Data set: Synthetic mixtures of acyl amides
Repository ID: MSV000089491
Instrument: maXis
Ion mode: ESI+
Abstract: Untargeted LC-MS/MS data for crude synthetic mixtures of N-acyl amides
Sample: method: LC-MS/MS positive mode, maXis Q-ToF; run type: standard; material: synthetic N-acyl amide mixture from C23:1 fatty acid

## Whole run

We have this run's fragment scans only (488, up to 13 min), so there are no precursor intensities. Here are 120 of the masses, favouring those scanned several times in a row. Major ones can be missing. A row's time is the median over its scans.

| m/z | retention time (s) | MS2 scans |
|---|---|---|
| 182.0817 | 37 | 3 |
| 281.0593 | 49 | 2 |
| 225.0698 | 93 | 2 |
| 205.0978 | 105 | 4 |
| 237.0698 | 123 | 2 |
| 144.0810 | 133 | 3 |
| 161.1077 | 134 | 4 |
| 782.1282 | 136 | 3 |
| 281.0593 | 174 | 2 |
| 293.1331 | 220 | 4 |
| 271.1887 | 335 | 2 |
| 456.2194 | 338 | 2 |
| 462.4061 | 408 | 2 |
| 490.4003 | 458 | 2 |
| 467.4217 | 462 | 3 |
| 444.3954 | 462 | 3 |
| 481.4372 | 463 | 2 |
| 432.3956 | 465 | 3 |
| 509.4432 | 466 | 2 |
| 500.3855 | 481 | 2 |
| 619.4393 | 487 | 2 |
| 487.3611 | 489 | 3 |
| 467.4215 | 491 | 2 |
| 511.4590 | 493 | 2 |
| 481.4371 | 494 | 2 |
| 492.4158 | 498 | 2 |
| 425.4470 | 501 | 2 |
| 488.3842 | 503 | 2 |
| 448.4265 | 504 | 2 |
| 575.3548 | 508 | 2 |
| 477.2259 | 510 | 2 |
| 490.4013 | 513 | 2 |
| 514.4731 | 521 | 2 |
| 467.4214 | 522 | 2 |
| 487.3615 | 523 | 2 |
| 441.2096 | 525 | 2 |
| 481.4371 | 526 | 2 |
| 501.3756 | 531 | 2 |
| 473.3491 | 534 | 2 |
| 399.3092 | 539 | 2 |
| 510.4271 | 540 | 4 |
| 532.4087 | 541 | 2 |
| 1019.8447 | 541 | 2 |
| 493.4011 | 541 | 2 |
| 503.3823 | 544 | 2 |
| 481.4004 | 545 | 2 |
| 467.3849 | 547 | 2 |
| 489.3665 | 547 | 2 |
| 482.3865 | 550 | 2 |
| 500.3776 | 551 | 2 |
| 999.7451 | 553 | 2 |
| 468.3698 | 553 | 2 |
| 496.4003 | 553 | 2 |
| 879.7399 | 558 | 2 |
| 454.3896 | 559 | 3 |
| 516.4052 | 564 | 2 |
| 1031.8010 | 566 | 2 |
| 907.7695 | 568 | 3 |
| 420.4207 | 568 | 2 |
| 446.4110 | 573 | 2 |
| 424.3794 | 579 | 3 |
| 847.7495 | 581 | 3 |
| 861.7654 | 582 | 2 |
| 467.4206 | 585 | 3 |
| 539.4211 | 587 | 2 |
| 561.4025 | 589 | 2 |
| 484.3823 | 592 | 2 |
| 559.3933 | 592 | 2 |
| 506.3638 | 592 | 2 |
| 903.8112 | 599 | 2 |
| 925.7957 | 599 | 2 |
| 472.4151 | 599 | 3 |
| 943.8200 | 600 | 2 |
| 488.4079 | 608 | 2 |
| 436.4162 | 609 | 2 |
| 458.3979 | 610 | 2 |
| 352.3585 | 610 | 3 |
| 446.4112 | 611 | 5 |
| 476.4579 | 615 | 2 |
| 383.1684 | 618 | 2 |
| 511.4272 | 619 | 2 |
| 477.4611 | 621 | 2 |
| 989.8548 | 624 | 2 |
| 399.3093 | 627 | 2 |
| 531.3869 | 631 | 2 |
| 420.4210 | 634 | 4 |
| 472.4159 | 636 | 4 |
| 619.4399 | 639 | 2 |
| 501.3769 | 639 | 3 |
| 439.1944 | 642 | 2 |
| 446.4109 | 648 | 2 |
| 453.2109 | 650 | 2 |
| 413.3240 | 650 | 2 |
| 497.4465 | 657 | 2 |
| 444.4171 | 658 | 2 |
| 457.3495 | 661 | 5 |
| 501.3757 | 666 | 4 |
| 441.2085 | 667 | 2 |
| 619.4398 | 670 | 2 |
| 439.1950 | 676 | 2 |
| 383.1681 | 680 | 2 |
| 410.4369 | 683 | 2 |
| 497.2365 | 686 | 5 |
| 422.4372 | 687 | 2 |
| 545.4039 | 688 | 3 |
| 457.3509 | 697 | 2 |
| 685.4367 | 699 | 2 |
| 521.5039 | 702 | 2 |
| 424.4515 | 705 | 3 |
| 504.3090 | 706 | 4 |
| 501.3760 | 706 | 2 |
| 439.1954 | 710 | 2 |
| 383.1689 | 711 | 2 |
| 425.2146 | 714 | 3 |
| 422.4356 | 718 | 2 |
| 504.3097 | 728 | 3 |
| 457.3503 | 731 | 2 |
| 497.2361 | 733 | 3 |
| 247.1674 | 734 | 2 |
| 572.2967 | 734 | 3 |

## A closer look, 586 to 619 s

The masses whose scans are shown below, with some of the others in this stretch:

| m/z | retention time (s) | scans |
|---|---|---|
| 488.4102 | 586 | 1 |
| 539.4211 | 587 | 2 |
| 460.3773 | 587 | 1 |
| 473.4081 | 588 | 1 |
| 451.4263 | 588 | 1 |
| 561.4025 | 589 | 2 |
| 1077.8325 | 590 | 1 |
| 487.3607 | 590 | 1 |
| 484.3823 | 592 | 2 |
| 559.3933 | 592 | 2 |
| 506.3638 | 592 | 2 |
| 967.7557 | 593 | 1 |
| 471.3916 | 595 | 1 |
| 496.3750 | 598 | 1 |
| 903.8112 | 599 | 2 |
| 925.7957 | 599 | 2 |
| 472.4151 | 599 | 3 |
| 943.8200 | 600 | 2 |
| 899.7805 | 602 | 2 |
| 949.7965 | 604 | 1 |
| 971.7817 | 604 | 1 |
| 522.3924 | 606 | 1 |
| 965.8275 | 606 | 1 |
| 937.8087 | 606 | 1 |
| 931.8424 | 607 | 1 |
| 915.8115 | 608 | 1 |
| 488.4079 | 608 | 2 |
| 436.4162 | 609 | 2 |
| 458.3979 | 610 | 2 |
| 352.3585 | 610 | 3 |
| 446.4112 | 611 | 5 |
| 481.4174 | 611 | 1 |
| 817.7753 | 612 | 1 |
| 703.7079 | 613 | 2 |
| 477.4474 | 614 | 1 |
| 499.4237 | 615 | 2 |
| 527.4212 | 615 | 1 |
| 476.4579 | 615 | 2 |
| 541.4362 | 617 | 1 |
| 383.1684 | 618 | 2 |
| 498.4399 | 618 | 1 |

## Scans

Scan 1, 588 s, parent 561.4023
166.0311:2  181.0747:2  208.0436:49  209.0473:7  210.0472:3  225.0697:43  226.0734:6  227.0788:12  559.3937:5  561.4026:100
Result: Composition C34H54N2NaO3+; not identified further. This ion alone may not settle the call.

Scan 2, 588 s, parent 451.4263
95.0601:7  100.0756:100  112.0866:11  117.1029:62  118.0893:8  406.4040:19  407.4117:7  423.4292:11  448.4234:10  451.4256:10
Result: Precursor loses CH3NO to 406.4040. Tentative formulas, best first: C28H55N2O2+ 0.52. Top candidate: [M+H]+ of C28H54N2O2. Assuming C28H55N2O2+: fragment formulas: 406.4040 C27H52NO+, 117.1029 C5H13N2O+, 100.0756 C5H10NO+, 95.0601 C5H7N2+.

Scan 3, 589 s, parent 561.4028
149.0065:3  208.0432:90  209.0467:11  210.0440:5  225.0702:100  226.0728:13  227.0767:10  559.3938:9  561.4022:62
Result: Composition C34H54N2NaO3+; not identified further. This ion alone may not settle the call.

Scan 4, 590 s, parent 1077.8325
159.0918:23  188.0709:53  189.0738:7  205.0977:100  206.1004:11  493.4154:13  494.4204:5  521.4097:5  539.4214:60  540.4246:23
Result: C68H109N4O6+; most likely C34H54N2O3 as [2M+H]+. No structure assigned. This ion alone may not settle the call. Estimated probability 0.71.
Assigned peaks:
  493.4154: C33H53N2O+
  205.0977: C11H13N2O2+
  188.0709: C11H10NO2+
  159.0918: C10H11N2+

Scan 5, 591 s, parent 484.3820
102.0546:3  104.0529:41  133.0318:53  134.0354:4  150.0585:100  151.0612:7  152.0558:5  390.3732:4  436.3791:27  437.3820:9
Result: [M+H]+ of FA 23:1 amide of methionine, C28H53NO3S; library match, given at the level the spectrum supports. Compound class: N-acyl amide.
Assigned peaks:
  436.3791: C27H50NO3+ loss of CH4S
  390.3732: C26H48NO+ loss of C2H6O2S
  150.0585: C5H12NO2S+
  133.0318: C5H9O2S+
  104.0529: C4H10NS+
  102.0546: C4H8NO2+

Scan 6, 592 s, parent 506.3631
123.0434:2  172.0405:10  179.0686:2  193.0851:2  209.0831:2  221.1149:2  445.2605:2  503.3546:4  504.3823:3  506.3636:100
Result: Comes out with scan 5, and together they fit one molecule, C28H53NO3S, as [M+H]+ there and [M+Na]+ here. The ion is then C28H53NNaO3S+.

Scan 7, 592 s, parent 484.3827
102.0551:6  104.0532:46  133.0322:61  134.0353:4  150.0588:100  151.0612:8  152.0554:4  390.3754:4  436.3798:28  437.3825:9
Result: [M+H]+ of FA 23:1 amide of methionine, C28H53NO3S; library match, given at the level the spectrum supports. Compound class: N-acyl amide.
Assigned peaks:
  436.3798: C27H50NO3+ loss of CH4S
  390.3754: C26H48NO+ loss of C2H6O2S
  150.0588: C5H12NO2S+
  133.0322: C5H9O2S+
  104.0532: C4H10NS+
  102.0551: C4H8NO2+

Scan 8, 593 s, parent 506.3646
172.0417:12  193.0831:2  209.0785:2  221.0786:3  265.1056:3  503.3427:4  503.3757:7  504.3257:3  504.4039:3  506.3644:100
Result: Comes out with scan 5, and together they fit one molecule, C28H53NO3S, as [M+H]+ there and [M+Na]+ here. The ion is then C28H53NNaO3S+.

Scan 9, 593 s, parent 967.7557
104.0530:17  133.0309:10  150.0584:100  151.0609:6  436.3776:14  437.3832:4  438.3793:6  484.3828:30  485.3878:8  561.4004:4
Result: Comes out with scan 5, and together they fit one molecule, C28H53NO3S, as [M+H]+ there and [2M+H]+ here. So this ion is probably C56H107N2O6S2+.
Assigned peaks:
  484.3828: C28H54NO3S+
  436.3776: C27H50NO3+
  150.0584: C5H12NO2S+
  104.0530: C4H10NS+

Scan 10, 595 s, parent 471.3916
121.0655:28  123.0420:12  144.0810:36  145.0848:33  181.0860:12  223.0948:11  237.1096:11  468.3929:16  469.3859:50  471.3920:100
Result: Small ions: 144.0810 C10H10N+, 121.0655 C8H9O+.

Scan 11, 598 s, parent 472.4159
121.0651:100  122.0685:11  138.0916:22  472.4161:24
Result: Composition C31H54NO2+; not identified further. Estimated probability 0.99. Class: Phenols.
Assigned peaks:
  472.4161: C31H54NO2+ precursor
  138.0916: C8H12NO+
  121.0651: C8H9O+

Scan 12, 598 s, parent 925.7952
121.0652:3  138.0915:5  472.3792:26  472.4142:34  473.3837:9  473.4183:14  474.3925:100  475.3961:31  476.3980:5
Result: Tentative composition C56H106N2NaO6+. This ion alone may not settle the call. Estimated probability 0.54.
Assigned peaks:
  474.3925: C28H53NNaO3+
  472.3792: C30H50NO3+
  138.0915: C8H12NO+

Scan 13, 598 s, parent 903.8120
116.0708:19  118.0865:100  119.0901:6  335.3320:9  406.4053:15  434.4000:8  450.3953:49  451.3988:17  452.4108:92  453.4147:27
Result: Tentative composition C56H107N2O6+. This ion alone may not settle the call. Estimated probability 0.62.
Assigned peaks:
  452.4108: C28H54NO3+
  450.3953: C28H52NO3+
  434.4000: C28H52NO2+
  406.4053: C27H52NO+
  335.3320: C23H43O+
  118.0865: C5H12NO2+
  116.0708: C5H10NO2+

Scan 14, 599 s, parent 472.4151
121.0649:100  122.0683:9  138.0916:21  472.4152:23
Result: Composition C31H54NO2+; not identified further. Estimated probability 0.99. Class: Phenols.
Assigned peaks:
  472.4152: C31H54NO2+ precursor
  138.0916: C8H12NO+
  121.0649: C8H9O+

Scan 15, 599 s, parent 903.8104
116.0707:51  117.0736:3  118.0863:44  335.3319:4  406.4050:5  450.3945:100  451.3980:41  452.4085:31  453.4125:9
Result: Tentative composition C56H107N2O6+. This ion alone may not settle the call. Estimated probability 0.52.
Assigned peaks:
  450.3945: C28H52NO3+
  406.4050: C27H52NO+
  118.0863: C5H12NO2+
  116.0707: C5H10NO2+

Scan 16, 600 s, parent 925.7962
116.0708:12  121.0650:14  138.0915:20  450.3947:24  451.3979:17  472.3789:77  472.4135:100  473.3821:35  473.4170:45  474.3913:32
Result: Tentatively the lipid FA 23:1 amide of valine (C28H53NO3, [2M+Na]+). This ion alone may not settle the call. Estimated probability 0.51.
Assigned peaks:
  474.3913: C28H53NNaO3+
  472.4135: C29H55NNaO2+
  450.3947: C28H52NO3+
  138.0915: C8H12NO+
  121.0650: C8H9O+
  116.0708: C5H10NO2+

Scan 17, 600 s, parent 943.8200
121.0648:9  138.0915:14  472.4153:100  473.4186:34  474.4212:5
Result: Possibly a dimer of the ion at 472.4153. Small ions: 138.0915 C8H12NO+, 121.0648 C8H9O+.

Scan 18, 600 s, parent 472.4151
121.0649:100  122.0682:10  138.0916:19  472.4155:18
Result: Composition C31H54NO2+; not identified further. Estimated probability 0.99. Class: Phenols.
Assigned peaks:
  472.4155: C31H54NO2+ precursor
  138.0916: C8H12NO+
  121.0649: C8H9O+

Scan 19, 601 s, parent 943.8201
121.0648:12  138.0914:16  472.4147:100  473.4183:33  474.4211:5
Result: Possibly a dimer of the ion at 472.4147. Small ions: 138.0914 C8H12NO+, 121.0648 C8H9O+.

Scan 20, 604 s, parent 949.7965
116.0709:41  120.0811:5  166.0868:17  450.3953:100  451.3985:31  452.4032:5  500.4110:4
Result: Small ions: 166.0868 C9H12NO2+, 116.0709 C5H10NO2+.

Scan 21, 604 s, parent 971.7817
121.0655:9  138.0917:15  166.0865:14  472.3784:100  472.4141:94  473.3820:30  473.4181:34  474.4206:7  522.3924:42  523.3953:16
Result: Tentative composition C62H103N2O6+. This ion alone may not settle the call. Estimated probability 0.64.
Assigned peaks:
  472.4141: C31H54NO2+
  472.3784: C30H50NO3+
  166.0865: C9H12NO2+
  138.0917: C8H12NO+
  121.0655: C8H9O+

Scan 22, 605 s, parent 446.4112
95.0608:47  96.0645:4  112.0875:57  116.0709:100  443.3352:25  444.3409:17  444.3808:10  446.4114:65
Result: Small ions: 116.0709 C5H10NO2+, 112.0875 C5H10N3+, 95.0608 C5H7N2+.

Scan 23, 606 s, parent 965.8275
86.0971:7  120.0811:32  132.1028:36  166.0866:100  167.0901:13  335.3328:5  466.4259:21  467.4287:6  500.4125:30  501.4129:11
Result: C56H109N4O8+; most likely C28H54N2O4 as [2M+H]+. No structure assigned. This ion alone may not settle the call. Estimated probability 0.73.
Assigned peaks:
  500.4125: C32H54NO3+
  466.4259: C29H56NO3+
  335.3328: C23H43O+
  166.0866: C9H12NO2+
  132.1028: C6H14NO2+
  120.0811: C8H10N+
  86.0971: C5H12N+

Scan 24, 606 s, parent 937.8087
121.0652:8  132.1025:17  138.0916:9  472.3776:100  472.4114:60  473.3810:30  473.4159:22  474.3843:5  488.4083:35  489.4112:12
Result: Small ions: 138.0916 C8H12NO+, 132.1025 C6H14NO2+, 121.0652 C8H9O+.

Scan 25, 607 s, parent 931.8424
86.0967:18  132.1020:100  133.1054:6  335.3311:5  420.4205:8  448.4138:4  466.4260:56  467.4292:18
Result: Possibly a dimer of the ion at 466.4260. Small ions: 132.1020 C6H14NO2+, 86.0967 C5H12N+.

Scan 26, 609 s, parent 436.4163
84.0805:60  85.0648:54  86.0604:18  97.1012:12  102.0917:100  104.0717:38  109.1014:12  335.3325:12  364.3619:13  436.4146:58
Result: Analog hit: FA 23:1 amide of gamma-aminobutyric acid | [M+H]+ | delta -1.9793 | +CH2 -O. Formula C28H53NO2, [M+H]+. The link is tentative.
Assigned peaks:
  436.4146: C28H54NO2+ precursor
  335.3325: C23H43O+
  109.1014: C8H13+
  104.0717: C4H10NO2+
  102.0917: C5H12NO+
  97.1012: C7H13+
  86.0604: C4H8NO+
  85.0648: C5H9O+
  84.0805: C5H10N+

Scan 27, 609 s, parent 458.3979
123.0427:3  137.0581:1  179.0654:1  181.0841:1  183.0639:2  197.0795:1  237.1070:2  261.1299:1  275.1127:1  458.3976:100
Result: Comes out with scan 26, and together they fit one molecule, C28H53NO2, as [M+H]+ there and [M+Na]+ here. Without that clue: Tentative composition C30H52NO2+. This scan alone may not settle the call.

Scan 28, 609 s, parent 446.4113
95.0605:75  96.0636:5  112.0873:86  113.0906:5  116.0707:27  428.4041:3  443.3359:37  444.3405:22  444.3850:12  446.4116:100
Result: Small ions: 116.0707 C5H10NO2+, 112.0873 C5H10N3+, 95.0605 C5H7N2+.

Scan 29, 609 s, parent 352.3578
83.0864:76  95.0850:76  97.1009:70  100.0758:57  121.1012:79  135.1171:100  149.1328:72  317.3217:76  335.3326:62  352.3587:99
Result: Composition C23H46NO+; not identified further. Estimated probability 0.98. Class: Fatty Acyls.
Assigned peaks:
  352.3587: C23H46NO+ precursor
  335.3326: C23H43O+ loss of NH3
  317.3217: C23H41+ loss of H2O + NH3
  149.1328: C11H17+
  135.1171: C10H15+
  121.1012: C9H13+
  100.0758: C5H10NO+
  97.1009: C7H13+
  95.0850: C7H11+
  83.0864: C6H11+

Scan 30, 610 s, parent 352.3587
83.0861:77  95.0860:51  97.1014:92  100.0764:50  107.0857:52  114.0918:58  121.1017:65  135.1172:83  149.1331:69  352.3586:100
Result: Composition C23H46NO+; not identified further. Estimated probability 0.98. Class: Fatty Acyls.
Assigned peaks:
  352.3586: C23H46NO+ precursor
  149.1331: C11H17+
  135.1172: C10H15+
  121.1017: C9H13+
  114.0918: C6H12NO+
  107.0857: C8H11+
  100.0764: C5H10NO+
  97.1014: C7H13+
  95.0860: C7H11+
  83.0861: C6H11+

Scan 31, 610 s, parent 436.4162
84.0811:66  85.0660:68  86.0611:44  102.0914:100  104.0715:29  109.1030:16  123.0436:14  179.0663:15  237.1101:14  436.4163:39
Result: Small ions: 102.0914 C5H12NO+, 84.0811 C5H10N+.

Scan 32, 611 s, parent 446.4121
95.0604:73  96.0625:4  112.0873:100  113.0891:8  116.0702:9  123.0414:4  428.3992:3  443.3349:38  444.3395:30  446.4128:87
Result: Small ions: 116.0702 C5H10NO2+, 112.0873 C5H10N3+, 95.0604 C5H7N2+.

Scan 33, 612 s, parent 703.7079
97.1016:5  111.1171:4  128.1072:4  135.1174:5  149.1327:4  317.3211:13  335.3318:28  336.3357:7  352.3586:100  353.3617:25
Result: Tentatively the lipid FA 23:1 amide (C23H45NO, [2M+H]+). This ion alone may not settle the call. Estimated probability 0.54.
Assigned peaks:
  352.3586: C23H46NO+
  335.3318: C23H43O+
  317.3211: C23H41+
  149.1327: C11H17+
  135.1174: C10H15+
  111.1171: C8H15+
  97.1016: C7H13+

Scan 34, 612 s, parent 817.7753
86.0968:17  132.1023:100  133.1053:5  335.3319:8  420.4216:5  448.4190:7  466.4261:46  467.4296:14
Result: Small ions: 132.1023 C6H14NO2+, 86.0968 C5H12N+.

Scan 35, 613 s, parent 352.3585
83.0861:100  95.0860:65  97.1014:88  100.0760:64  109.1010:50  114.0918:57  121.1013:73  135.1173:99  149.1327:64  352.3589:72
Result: Comes out with scan 33, and together they fit one molecule, C23H45NO, as [2M+H]+ there and [M+H]+ here. The ion is then C23H46NO+.
Assigned peaks:
  352.3589: C23H46NO+ precursor
  149.1327: C11H17+
  135.1173: C10H15+
  121.1013: C9H13+
  114.0918: C6H12NO+
  109.1010: C8H13+
  100.0760: C5H10NO+
  97.1014: C7H13+
  95.0860: C7H11+
  83.0861: C6H11+

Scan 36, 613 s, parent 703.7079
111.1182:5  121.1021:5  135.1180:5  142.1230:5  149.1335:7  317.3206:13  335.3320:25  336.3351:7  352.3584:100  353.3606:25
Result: Tentatively the lipid FA 23:1 amide (C23H45NO, [2M+H]+). This ion alone may not settle the call. Estimated probability 0.56.
Assigned peaks:
  352.3584: C23H46NO+
  335.3320: C23H43O+
  317.3206: C23H41+
  149.1335: C11H17+
  142.1230: C8H16NO+
  135.1180: C10H15+
  121.1021: C9H13+

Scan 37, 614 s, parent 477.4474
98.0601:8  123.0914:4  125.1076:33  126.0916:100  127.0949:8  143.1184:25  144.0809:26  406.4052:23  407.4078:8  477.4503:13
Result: Small ions: 144.0809 C10H10N+, 143.1184 C7H15N2O+, 126.0916 C7H12NO+, 125.1076 C7H13N2+, 98.0601 C5H8NO+.

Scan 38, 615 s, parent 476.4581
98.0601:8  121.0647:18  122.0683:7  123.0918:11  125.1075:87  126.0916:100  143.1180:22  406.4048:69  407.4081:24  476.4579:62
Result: Tentative composition C30H58N3O+. Estimated probability 0.54.
Assigned peaks:
  476.4579: C30H58N3O+ precursor
  406.4048: C27H52NO+ loss of C3H6N2
  143.1180: C7H15N2O+
  126.0916: C7H12NO+
  125.1075: C7H13N2+
  123.0918: C7H11N2+
  121.0647: C8H9O+
  98.0601: C5H8NO+

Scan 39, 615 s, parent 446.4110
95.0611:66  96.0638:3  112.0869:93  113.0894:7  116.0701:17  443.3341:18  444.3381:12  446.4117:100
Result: C28H52N3O+; most likely C28H51N3O as [M+H]+. No structure assigned. Estimated probability 0.99. Class: Fatty Acyls.
Assigned peaks:
  446.4117: C28H52N3O+ precursor
  112.0869: C5H10N3+
  95.0611: C5H7N2+
Possible structures for C28H51N3O [M+H]+ (probability):
  19% C=CCCCCCCCCCCCCCCCCCCCCC(=O)NCCc1ncc[nH]1 (in silico)
  81% other

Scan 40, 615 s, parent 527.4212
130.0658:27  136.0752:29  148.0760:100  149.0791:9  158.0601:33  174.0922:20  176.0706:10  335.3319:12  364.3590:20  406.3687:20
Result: Tentative composition C33H55N2O3+. Estimated probability 0.80.
Assigned peaks:
  406.3687: C26H48NO2+
  364.3590: C24H46NO+
  335.3319: C23H43O+
  176.0706: C10H10NO2+
  174.0922: C11H12NO+
  158.0601: C10H8NO+
  148.0760: C9H10NO+
  136.0752: C8H10NO+
  130.0658: C9H8N+

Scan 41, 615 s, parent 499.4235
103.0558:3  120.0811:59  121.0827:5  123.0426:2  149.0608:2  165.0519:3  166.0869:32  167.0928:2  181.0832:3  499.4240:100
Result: Small ions: 166.0869 C9H12NO2+, 120.0811 C8H10N+.

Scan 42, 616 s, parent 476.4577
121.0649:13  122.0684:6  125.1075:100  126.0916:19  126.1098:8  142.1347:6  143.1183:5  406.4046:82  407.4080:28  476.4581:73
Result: Tentative composition C30H58N3O+. Estimated probability 0.54.
Assigned peaks:
  476.4581: C30H58N3O+ precursor
  406.4046: C27H52NO+ loss of C3H6N2
  143.1183: C7H15N2O+
  142.1347: C7H16N3+
  126.0916: C7H12NO+
  125.1075: C7H13N2+
  121.0649: C8H9O+

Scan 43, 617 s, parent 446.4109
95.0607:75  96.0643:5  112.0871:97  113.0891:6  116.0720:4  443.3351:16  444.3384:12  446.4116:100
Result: C28H52N3O+; most likely C28H51N3O as [M+H]+. No structure assigned. Estimated probability 0.99. Class: Fatty Acyls.
Assigned peaks:
  446.4116: C28H52N3O+ precursor
  112.0871: C5H10N3+
  95.0607: C5H7N2+
Possible structures for C28H51N3O [M+H]+ (probability):
  19% C=CCCCCCCCCCCCCCCCCCCCCC(=O)NCCc1ncc[nH]1 (in silico)
  81% other

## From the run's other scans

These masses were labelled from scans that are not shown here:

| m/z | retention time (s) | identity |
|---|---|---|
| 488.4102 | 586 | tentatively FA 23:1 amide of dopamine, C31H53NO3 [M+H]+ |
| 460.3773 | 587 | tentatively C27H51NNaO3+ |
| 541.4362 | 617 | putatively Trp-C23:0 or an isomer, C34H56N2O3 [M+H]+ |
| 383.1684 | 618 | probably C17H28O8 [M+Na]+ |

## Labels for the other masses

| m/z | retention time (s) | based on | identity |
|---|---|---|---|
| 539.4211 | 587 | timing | probably [M+H]+ of the molecule that gives 1077.8325 (C34H54N2O3) |
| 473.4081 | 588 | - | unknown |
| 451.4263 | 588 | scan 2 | unknown |
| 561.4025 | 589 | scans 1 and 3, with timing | probably [M+Na]+ of the molecule that gives 1077.8325 (C34H54N2O3) |
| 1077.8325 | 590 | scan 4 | probably C34H54N2O3 [2M+H]+ |
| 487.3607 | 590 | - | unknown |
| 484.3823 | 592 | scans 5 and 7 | putatively FA 23:1 amide of methionine, C28H53NO3S [M+H]+ |
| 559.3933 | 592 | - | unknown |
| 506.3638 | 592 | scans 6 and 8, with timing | probably [M+Na]+ of the molecule that gives 484.3823 (putatively FA 23:1 amide of methionine) |
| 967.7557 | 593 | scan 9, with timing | probably [2M+H]+ of the molecule that gives 484.3823 (putatively FA 23:1 amide of methionine) |
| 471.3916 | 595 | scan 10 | unknown |
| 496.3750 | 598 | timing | probably [M+2Na-H]+ of the molecule that gives 925.7957 (tentatively FA 23:1 amide of valine) |
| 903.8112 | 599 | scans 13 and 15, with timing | probably [2M+H]+ of the molecule that gives 925.7957 (tentatively FA 23:1 amide of valine) |
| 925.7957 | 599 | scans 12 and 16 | tentatively FA 23:1 amide of valine, C28H53NO3 [2M+Na]+ |
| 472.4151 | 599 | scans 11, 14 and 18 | C31H54NO2+ |
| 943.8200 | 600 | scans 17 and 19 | unknown |
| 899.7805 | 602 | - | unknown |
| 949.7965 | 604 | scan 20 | unknown |
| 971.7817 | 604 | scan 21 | tentatively C62H103N2O6+ |
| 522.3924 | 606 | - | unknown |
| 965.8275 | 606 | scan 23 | probably C28H54N2O4 [2M+H]+ |
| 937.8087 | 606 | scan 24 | unknown |
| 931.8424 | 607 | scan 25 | unknown |
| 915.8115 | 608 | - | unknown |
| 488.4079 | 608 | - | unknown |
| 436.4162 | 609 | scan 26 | probably C28H53NO2 [M+H]+ |
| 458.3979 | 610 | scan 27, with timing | tentatively C30H52NO2+, though it may just be [M+Na]+ of the molecule that gives 436.4162 (C28H53NO2) |
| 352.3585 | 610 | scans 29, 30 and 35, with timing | probably [M+H]+ of the molecule that gives 703.7079 (tentatively FA 23:1 amide), usually a lab contaminant |
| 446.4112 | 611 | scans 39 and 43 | probably C28H51N3O [M+H]+ |
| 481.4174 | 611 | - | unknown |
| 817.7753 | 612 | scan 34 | unknown |
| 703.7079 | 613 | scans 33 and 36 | tentatively FA 23:1 amide, C23H45NO [2M+H]+, usually a lab contaminant |
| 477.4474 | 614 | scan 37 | unknown |
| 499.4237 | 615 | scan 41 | unknown |
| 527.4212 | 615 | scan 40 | tentatively C33H55N2O3+ |
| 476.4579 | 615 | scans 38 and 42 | tentatively C30H58N3O+ |
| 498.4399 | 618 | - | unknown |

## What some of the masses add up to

- At 590 s, 3 masses probably come from one molecule, C34H54N2O3: 1077.8325 [2M+H]+, 539.4211 [M+H]+ and 561.4025 [M+Na]+.
- At 592 s, 3 masses probably come from one molecule, putatively FA 23:1 amide of methionine (C28H53NO3S): 484.3823 [M+H]+, 506.3638 [M+Na]+ and 967.7557 [2M+H]+.
- At 599 s, 3 masses probably come from one molecule, tentatively FA 23:1 amide of valine (C28H53NO3): 925.7957 [2M+Na]+, 496.3750 [M+2Na-H]+ and 903.8112 [2M+H]+.
- At 613 s, 2 masses probably come from one molecule, tentatively FA 23:1 amide (C23H45NO), usually a lab contaminant: 703.7079 [2M+H]+ and 352.3585 [M+H]+.